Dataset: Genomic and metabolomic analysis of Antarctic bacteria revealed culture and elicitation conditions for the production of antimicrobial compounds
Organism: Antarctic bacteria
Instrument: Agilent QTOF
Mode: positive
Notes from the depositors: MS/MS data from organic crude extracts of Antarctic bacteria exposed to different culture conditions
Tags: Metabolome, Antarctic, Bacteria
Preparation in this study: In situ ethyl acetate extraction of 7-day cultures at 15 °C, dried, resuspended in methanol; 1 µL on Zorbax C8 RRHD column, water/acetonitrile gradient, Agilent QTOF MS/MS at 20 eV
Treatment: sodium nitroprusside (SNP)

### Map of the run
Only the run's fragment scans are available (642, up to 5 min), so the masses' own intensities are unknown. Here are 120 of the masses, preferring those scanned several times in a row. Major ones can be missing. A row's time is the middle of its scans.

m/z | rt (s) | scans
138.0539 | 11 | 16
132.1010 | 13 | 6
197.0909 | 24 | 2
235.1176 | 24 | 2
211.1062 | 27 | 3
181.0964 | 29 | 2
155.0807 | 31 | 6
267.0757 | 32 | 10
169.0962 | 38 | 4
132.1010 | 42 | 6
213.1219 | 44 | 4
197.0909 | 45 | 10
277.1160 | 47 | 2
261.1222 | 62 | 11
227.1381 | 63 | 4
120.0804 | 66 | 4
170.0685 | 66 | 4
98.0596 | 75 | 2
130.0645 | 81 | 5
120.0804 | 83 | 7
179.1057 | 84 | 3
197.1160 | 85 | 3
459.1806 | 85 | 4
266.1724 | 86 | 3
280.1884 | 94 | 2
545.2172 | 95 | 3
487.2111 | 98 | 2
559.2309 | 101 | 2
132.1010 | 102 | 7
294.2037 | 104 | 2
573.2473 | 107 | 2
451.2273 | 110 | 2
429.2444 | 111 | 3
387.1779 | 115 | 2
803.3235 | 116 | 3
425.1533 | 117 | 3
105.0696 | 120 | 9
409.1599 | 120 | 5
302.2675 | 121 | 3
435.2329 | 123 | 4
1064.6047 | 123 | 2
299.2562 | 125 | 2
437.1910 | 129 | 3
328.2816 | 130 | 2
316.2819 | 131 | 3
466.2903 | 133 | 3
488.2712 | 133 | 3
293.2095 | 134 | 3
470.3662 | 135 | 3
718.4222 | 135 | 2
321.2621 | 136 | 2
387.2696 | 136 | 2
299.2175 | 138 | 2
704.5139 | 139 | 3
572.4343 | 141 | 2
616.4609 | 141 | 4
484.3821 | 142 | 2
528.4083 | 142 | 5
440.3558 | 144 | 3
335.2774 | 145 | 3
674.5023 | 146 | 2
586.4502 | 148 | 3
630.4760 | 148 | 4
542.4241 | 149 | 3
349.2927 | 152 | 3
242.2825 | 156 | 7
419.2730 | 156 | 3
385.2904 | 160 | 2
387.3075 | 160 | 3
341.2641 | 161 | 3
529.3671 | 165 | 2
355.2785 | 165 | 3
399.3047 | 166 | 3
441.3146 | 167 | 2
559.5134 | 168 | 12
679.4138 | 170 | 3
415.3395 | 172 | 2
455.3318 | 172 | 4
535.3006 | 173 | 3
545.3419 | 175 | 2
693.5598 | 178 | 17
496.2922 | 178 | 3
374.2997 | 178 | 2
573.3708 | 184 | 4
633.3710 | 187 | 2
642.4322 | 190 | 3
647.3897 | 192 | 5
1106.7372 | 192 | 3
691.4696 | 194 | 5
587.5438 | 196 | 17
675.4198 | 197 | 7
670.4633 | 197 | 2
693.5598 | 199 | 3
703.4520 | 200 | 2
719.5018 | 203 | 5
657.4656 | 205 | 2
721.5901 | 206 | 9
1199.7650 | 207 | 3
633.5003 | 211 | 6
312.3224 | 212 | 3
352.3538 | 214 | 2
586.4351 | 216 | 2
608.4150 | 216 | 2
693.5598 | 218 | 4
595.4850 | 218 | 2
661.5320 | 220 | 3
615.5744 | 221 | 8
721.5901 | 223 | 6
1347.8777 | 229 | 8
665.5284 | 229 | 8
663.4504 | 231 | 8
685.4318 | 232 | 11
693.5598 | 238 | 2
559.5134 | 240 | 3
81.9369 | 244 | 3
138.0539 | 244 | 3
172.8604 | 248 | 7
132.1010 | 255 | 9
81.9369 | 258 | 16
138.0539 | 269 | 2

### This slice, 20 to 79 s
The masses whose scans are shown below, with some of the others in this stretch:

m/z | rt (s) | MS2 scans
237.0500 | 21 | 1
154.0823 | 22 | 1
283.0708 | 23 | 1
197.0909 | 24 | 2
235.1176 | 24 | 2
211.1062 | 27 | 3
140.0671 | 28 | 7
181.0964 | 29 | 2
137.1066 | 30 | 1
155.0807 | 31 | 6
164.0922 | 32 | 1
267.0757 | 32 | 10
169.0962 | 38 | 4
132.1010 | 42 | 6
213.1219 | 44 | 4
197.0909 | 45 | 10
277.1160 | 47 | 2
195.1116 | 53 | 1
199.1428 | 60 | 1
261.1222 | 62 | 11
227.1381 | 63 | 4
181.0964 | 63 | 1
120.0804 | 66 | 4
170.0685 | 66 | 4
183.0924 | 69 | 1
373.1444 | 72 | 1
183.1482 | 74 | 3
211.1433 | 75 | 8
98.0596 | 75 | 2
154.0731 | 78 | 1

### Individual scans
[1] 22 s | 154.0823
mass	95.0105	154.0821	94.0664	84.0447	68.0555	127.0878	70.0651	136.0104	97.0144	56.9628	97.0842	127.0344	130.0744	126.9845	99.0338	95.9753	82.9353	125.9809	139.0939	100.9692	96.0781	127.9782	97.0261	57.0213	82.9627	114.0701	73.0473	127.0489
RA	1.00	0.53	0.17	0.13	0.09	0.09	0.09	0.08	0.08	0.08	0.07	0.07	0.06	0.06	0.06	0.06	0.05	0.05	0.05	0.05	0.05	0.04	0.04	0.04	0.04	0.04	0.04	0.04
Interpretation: Best ion formula, uncertain: C6H13NNaO2+. This ion alone may not settle the call. Estimated probability 0.81.
Annotated peaks:
- 70.0651 = C4H8N+
- 84.0447 = C4H6NO+
- 94.0664 = C6H8N+
- 95.0105 = C3H4NaO2+
- 96.0781 = C4H11NNa+
- 97.0261 = C3H6NaO2+
- 154.0821 = precursor

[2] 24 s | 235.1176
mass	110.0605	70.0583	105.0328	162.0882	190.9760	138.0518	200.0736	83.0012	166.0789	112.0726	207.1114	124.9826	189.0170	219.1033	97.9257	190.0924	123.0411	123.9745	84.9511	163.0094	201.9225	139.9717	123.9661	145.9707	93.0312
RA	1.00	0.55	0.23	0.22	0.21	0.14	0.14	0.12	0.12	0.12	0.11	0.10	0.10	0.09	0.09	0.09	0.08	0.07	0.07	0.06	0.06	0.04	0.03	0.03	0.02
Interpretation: Tentatively Cyclo(his-pro), O=C1C(Cc2cnc[nH]2)N=C(O)C2CCCN12 (C11H14N4O2, [M+H]+). Estimated probability 0.53. Class: Carboxylic acids and derivatives. This scan alone may not settle the call.
Annotated peaks:
- 105.0328 = C7H5O+
- 110.0605 = C6H8NO+
Possible structures for C11H14N4O2 [M+H]+ (probability):
- Cyclo(his-pro), O=C1C(Cc2cnc[nH]2)N=C(O)C2CCCN12 0.53
- not listed 0.47

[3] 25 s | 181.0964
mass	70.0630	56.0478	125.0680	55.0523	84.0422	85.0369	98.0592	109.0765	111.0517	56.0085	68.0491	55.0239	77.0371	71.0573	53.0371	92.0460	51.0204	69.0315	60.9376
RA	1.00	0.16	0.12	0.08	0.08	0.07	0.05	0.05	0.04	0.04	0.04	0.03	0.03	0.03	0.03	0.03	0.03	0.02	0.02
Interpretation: Composition C9H13N2O2+; not identified further. This scan alone may not settle the call. Much of the strong signal is not assigned to this ion.

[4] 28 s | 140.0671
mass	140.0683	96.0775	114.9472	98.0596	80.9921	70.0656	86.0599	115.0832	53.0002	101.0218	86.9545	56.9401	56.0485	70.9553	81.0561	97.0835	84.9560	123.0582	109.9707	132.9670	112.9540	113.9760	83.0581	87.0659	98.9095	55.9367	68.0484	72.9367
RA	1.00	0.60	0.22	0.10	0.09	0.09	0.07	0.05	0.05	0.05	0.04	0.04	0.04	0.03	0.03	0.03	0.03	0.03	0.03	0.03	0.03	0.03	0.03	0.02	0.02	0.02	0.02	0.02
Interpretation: Best ion formula, uncertain: C5H11NNaO2+. This scan alone may not settle the call. Estimated probability 0.85.
Annotated peaks:
- 53.0002 = CH2NaO+
- 56.0485 = C3H6N+
- 70.0656 = C4H8N+
- 86.0599 = C4H8NO+
- 96.0775 = C4H11NNa+
- 98.0596 = C5H8NO+
- 140.0683 = precursor

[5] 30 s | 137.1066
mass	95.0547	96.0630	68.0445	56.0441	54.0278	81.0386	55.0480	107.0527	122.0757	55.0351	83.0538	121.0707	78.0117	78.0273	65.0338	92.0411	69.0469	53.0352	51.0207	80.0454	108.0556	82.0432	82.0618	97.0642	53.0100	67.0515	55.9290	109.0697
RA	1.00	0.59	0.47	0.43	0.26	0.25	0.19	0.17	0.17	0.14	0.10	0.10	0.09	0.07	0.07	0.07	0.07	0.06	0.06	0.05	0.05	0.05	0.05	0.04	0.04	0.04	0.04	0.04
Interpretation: Best ion formula, uncertain: C8H13N2+. Much of the strong signal is not assigned to this ion.

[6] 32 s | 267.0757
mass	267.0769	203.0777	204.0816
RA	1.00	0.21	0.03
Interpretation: Best ion formula, uncertain: C10H16N2NaO3S+. This scan alone may not settle the call. Estimated probability 0.69.
Annotated peaks:
- 203.0777 = C9H12N2NaO2+
- 267.0769 = precursor
Possible structures for C10H16N2O3S [M+Na]+ (probability):
- Cyclo(L-Pro-OMet), C[S+]([O-])CCC1NC(=O)C2CCCN2C1=O 0.26
- not listed 0.74

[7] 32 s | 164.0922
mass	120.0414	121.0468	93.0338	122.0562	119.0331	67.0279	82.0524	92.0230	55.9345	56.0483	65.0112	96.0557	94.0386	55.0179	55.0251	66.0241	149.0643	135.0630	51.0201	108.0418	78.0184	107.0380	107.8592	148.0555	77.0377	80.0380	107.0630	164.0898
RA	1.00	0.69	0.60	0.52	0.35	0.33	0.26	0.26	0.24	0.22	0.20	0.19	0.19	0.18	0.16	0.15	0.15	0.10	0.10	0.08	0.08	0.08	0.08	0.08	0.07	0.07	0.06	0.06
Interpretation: Tentatively 6-dimethylaminopurine, CN(C)c1ncnc2nc[nH]c12 (C7H9N5, [M+H]+). Much of the strong signal is not assigned to this ion.

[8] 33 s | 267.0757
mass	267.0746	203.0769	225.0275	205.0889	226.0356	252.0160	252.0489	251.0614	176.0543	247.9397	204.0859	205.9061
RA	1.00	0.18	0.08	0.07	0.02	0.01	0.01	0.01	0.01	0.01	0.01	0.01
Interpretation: Best ion formula, uncertain: C10H16N2NaO3S+. This scan alone may not settle the call. Estimated probability 0.69.
Annotated peaks:
- 203.0769 = C9H12N2NaO2+
- 225.0275 = C7H10N2NaO3S+
- 267.0746 = precursor
Possible structures for C10H16N2O3S [M+Na]+ (probability):
- Cyclo(L-Pro-OMet), C[S+]([O-])CCC1NC(=O)C2CCCN2C1=O 0.26
- not listed 0.74

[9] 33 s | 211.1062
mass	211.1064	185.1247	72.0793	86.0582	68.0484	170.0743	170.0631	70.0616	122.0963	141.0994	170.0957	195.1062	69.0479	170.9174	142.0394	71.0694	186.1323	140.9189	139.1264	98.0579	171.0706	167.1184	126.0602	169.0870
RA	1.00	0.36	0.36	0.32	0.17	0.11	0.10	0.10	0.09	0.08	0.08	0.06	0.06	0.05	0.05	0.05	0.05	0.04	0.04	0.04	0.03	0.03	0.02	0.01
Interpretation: Best ion formula, uncertain: C10H15N2O3+. This scan alone may not settle the call.

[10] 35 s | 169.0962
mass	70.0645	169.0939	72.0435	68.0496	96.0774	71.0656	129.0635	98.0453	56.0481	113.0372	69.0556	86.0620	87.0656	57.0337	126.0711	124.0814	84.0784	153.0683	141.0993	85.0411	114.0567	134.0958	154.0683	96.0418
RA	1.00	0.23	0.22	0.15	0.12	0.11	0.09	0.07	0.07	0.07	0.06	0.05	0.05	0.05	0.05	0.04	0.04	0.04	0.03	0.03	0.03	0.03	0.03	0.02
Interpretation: C8H13N2O2+; most likely C8H12N2O2 as [M+H]+. No structure assigned. This scan alone may not settle the call. Estimated probability 0.85.
Annotated peaks:
- 56.0481 = C3H6N+
- 57.0337 = C3H5O+
- 68.0496 = C4H6N+
- 70.0645 = C4H8N+
- 72.0435 = C3H6NO+
Possible structures for C8H12N2O2 [M+H]+ (probability):
- Cyclo(-Ala-Pro), CC1N=C(O)C2CCCN2C1=O 0.30
- not listed 0.70

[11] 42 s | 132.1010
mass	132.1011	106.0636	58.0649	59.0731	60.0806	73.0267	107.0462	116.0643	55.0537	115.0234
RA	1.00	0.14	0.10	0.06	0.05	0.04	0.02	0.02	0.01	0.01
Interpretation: C6H14NO2+; most likely C6H14NO2 as [M]+. No structure assigned. Estimated probability 0.74.
Annotated peaks:
- 55.0537 = C4H7+
- 58.0649 = C3H8N+
- 60.0806 = C3H10N+
- 73.0267 = C3H5O2+
- 132.1011 = precursor
Possible structures (probability):
- (2-hydroxy-3-oxopropyl)-trimethylazanium, C[N+](C)(C)CC(O)C=O as [M]+ 0.24
- Beta-alanine betaine, C[N+](C)(C)CCC(=O)[O-] as [M+H]+ 0.04
- (2-methoxy-2-oxoethyl)-trimethylazanium, COC(=O)C[N+](C)(C)C as [M]+ 0.04
- not listed 0.68

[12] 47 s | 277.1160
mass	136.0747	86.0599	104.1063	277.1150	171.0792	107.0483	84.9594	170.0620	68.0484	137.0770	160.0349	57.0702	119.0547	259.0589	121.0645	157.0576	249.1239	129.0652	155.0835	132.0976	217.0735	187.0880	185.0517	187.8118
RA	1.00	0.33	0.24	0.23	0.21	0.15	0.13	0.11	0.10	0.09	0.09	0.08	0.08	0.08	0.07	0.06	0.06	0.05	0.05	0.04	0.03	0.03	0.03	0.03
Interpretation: C14H17N2O4+; most likely C14H16N2O4 as [M+H]+. No structure assigned. Estimated probability 0.71. Class: Carboxylic acids and derivatives.
Annotated peaks:
- 57.0702 = C4H9+
- 68.0484 = C4H6N+
- 86.0599 = C4H8NO+
- 107.0483 = C7H7O+
- 121.0645 = C8H9O+
- 129.0652 = C5H9N2O2+
- 136.0747 = C8H10NO+
- 155.0835 = C12H11+
- 171.0792 = C12H11O+
- 249.1239 = C13H17N2O3+
- 277.1150 = precursor
Possible structures (probability):
- cyclo(3-Hydroxy-Pro-Tyr), O=C1NC(Cc2ccc(O)cc2)C(=O)N2CC(O)CC12 as [M+H]+ 0.24
- YHP dipeptide, NC(Cc1ccc(O)cc1)C(=O)N1CC(O)CC1C(=O)O as [M+H-H2O]+ 0.06
- CC(=O)NC(C)C(=O)NC(Cc1ccc(O)cc1)C(=O)O as [M+H-H2O]+ 0.03
- not listed 0.67

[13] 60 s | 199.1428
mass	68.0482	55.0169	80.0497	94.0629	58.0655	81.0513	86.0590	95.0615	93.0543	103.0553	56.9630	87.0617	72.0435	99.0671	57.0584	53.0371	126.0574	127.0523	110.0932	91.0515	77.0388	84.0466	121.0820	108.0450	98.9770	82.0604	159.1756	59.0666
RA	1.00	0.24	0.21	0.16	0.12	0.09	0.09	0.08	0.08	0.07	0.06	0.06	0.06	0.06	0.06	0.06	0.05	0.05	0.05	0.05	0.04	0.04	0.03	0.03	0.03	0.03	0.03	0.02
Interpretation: Best ion formula, uncertain: C10H19N2O2+. This scan alone may not settle the call. Estimated probability 0.84.
Annotated peaks:
- 53.0371 = C4H5+
- 55.0169 = C3H3O+
- 58.0655 = C3H8N+
- 68.0482 = C4H6N+
- 72.0435 = C3H6NO+
- 77.0388 = C6H5+
- 80.0497 = C5H6N+
- 86.0590 = C4H8NO+
- 91.0515 = C2H7N2O2+
- 95.0615 = C5H7N2+
- 103.0553 = C8H7+

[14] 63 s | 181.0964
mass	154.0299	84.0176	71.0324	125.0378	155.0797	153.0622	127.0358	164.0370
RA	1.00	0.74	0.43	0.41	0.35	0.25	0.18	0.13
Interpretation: Composition C9H13N2O2+; not identified further. This scan alone may not settle the call.

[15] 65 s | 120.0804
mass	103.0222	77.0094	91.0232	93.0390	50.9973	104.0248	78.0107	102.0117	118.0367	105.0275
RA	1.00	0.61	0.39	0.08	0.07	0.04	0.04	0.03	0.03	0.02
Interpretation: Best ion formula, uncertain: C8H10N+. Much of the strong signal is not assigned to this ion.

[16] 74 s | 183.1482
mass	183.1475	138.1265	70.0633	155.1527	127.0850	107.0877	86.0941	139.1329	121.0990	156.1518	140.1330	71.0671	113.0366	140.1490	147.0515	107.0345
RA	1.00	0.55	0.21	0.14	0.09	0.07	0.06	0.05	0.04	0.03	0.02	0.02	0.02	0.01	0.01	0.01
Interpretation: C10H19N2O+; most likely C10H18N2O as [M+H]+. No structure assigned. Estimated probability 0.82. Class: Carboxylic acids and derivatives. This scan alone may not settle the call.
Annotated peaks:
- 70.0633 = C4H8N+
- 127.0850 = C6H11N2O+
- 138.1265 = C9H16N+
- 155.1527 = C9H19N2+
- 183.1475 = precursor

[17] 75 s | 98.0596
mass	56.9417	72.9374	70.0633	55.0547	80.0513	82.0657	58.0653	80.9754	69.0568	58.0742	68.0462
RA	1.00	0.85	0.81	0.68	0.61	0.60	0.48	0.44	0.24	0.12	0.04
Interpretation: Best ion formula, uncertain: C5H8NO+.

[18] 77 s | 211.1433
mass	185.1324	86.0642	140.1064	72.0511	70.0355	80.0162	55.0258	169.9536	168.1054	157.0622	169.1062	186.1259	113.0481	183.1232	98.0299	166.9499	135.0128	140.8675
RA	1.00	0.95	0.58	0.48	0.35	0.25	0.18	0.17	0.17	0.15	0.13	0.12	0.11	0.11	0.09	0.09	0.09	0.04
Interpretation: Best ion formula, uncertain: C11H19N2O2+. This scan alone may not settle the call. Much of the strong signal is not assigned to this ion.

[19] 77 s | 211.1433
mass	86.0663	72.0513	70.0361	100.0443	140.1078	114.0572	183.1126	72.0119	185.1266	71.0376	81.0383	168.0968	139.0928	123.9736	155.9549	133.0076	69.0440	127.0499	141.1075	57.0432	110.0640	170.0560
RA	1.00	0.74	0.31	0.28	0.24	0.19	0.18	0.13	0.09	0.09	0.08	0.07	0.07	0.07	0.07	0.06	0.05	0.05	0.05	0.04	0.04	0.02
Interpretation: Best ion formula, uncertain: C11H19N2O2+. This scan alone may not settle the call. Much of the strong signal is not assigned to this ion.

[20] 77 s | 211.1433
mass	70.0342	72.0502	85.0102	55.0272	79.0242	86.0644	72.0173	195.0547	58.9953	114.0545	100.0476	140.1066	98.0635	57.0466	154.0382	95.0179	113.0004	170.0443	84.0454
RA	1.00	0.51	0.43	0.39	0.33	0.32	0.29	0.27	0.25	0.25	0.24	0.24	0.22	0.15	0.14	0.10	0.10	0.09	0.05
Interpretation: Best ion formula, uncertain: C11H19N2O2+. This scan alone may not settle the call. Much of the strong signal is not assigned to this ion.

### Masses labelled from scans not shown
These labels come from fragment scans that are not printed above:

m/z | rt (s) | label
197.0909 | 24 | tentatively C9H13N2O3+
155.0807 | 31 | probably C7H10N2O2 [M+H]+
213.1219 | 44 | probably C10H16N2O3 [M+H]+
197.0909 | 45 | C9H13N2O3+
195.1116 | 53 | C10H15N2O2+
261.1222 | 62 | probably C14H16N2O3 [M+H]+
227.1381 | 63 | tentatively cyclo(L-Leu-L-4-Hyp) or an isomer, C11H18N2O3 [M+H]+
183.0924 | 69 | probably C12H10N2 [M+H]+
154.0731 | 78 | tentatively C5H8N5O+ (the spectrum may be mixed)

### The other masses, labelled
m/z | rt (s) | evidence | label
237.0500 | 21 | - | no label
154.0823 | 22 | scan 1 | tentatively C6H13NNaO2+
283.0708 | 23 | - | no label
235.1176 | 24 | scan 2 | tentatively Cyclo(his-pro), C11H14N4O2 [M+H]+
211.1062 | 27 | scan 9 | tentatively C10H15N2O3+
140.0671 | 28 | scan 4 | tentatively C5H11NNaO2+
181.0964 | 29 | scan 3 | probably C9H13N2O2+ (the spectrum may be mixed)
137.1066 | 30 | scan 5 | tentatively C8H13N2+ (the spectrum may be mixed)
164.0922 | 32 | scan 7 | tentatively 6-dimethylaminopurine, C7H9N5 [M+H]+ (the spectrum may be mixed)
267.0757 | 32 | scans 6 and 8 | tentatively C10H16N2NaO3S+
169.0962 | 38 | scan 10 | probably C8H12N2O2 [M+H]+
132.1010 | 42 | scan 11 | probably C6H14NO2 [M]+
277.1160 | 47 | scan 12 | probably C14H16N2O4 [M+H]+
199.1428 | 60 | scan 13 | tentatively C10H19N2O2+
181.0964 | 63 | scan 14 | probably C9H13N2O2+
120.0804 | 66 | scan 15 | tentatively C8H10N+ (the spectrum may be mixed)
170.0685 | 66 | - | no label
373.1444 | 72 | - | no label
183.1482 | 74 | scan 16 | probably C10H18N2O [M+H]+
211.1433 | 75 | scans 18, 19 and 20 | tentatively C11H19N2O2+ (the spectrum may be mixed)
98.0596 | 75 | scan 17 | tentatively C5H8NO+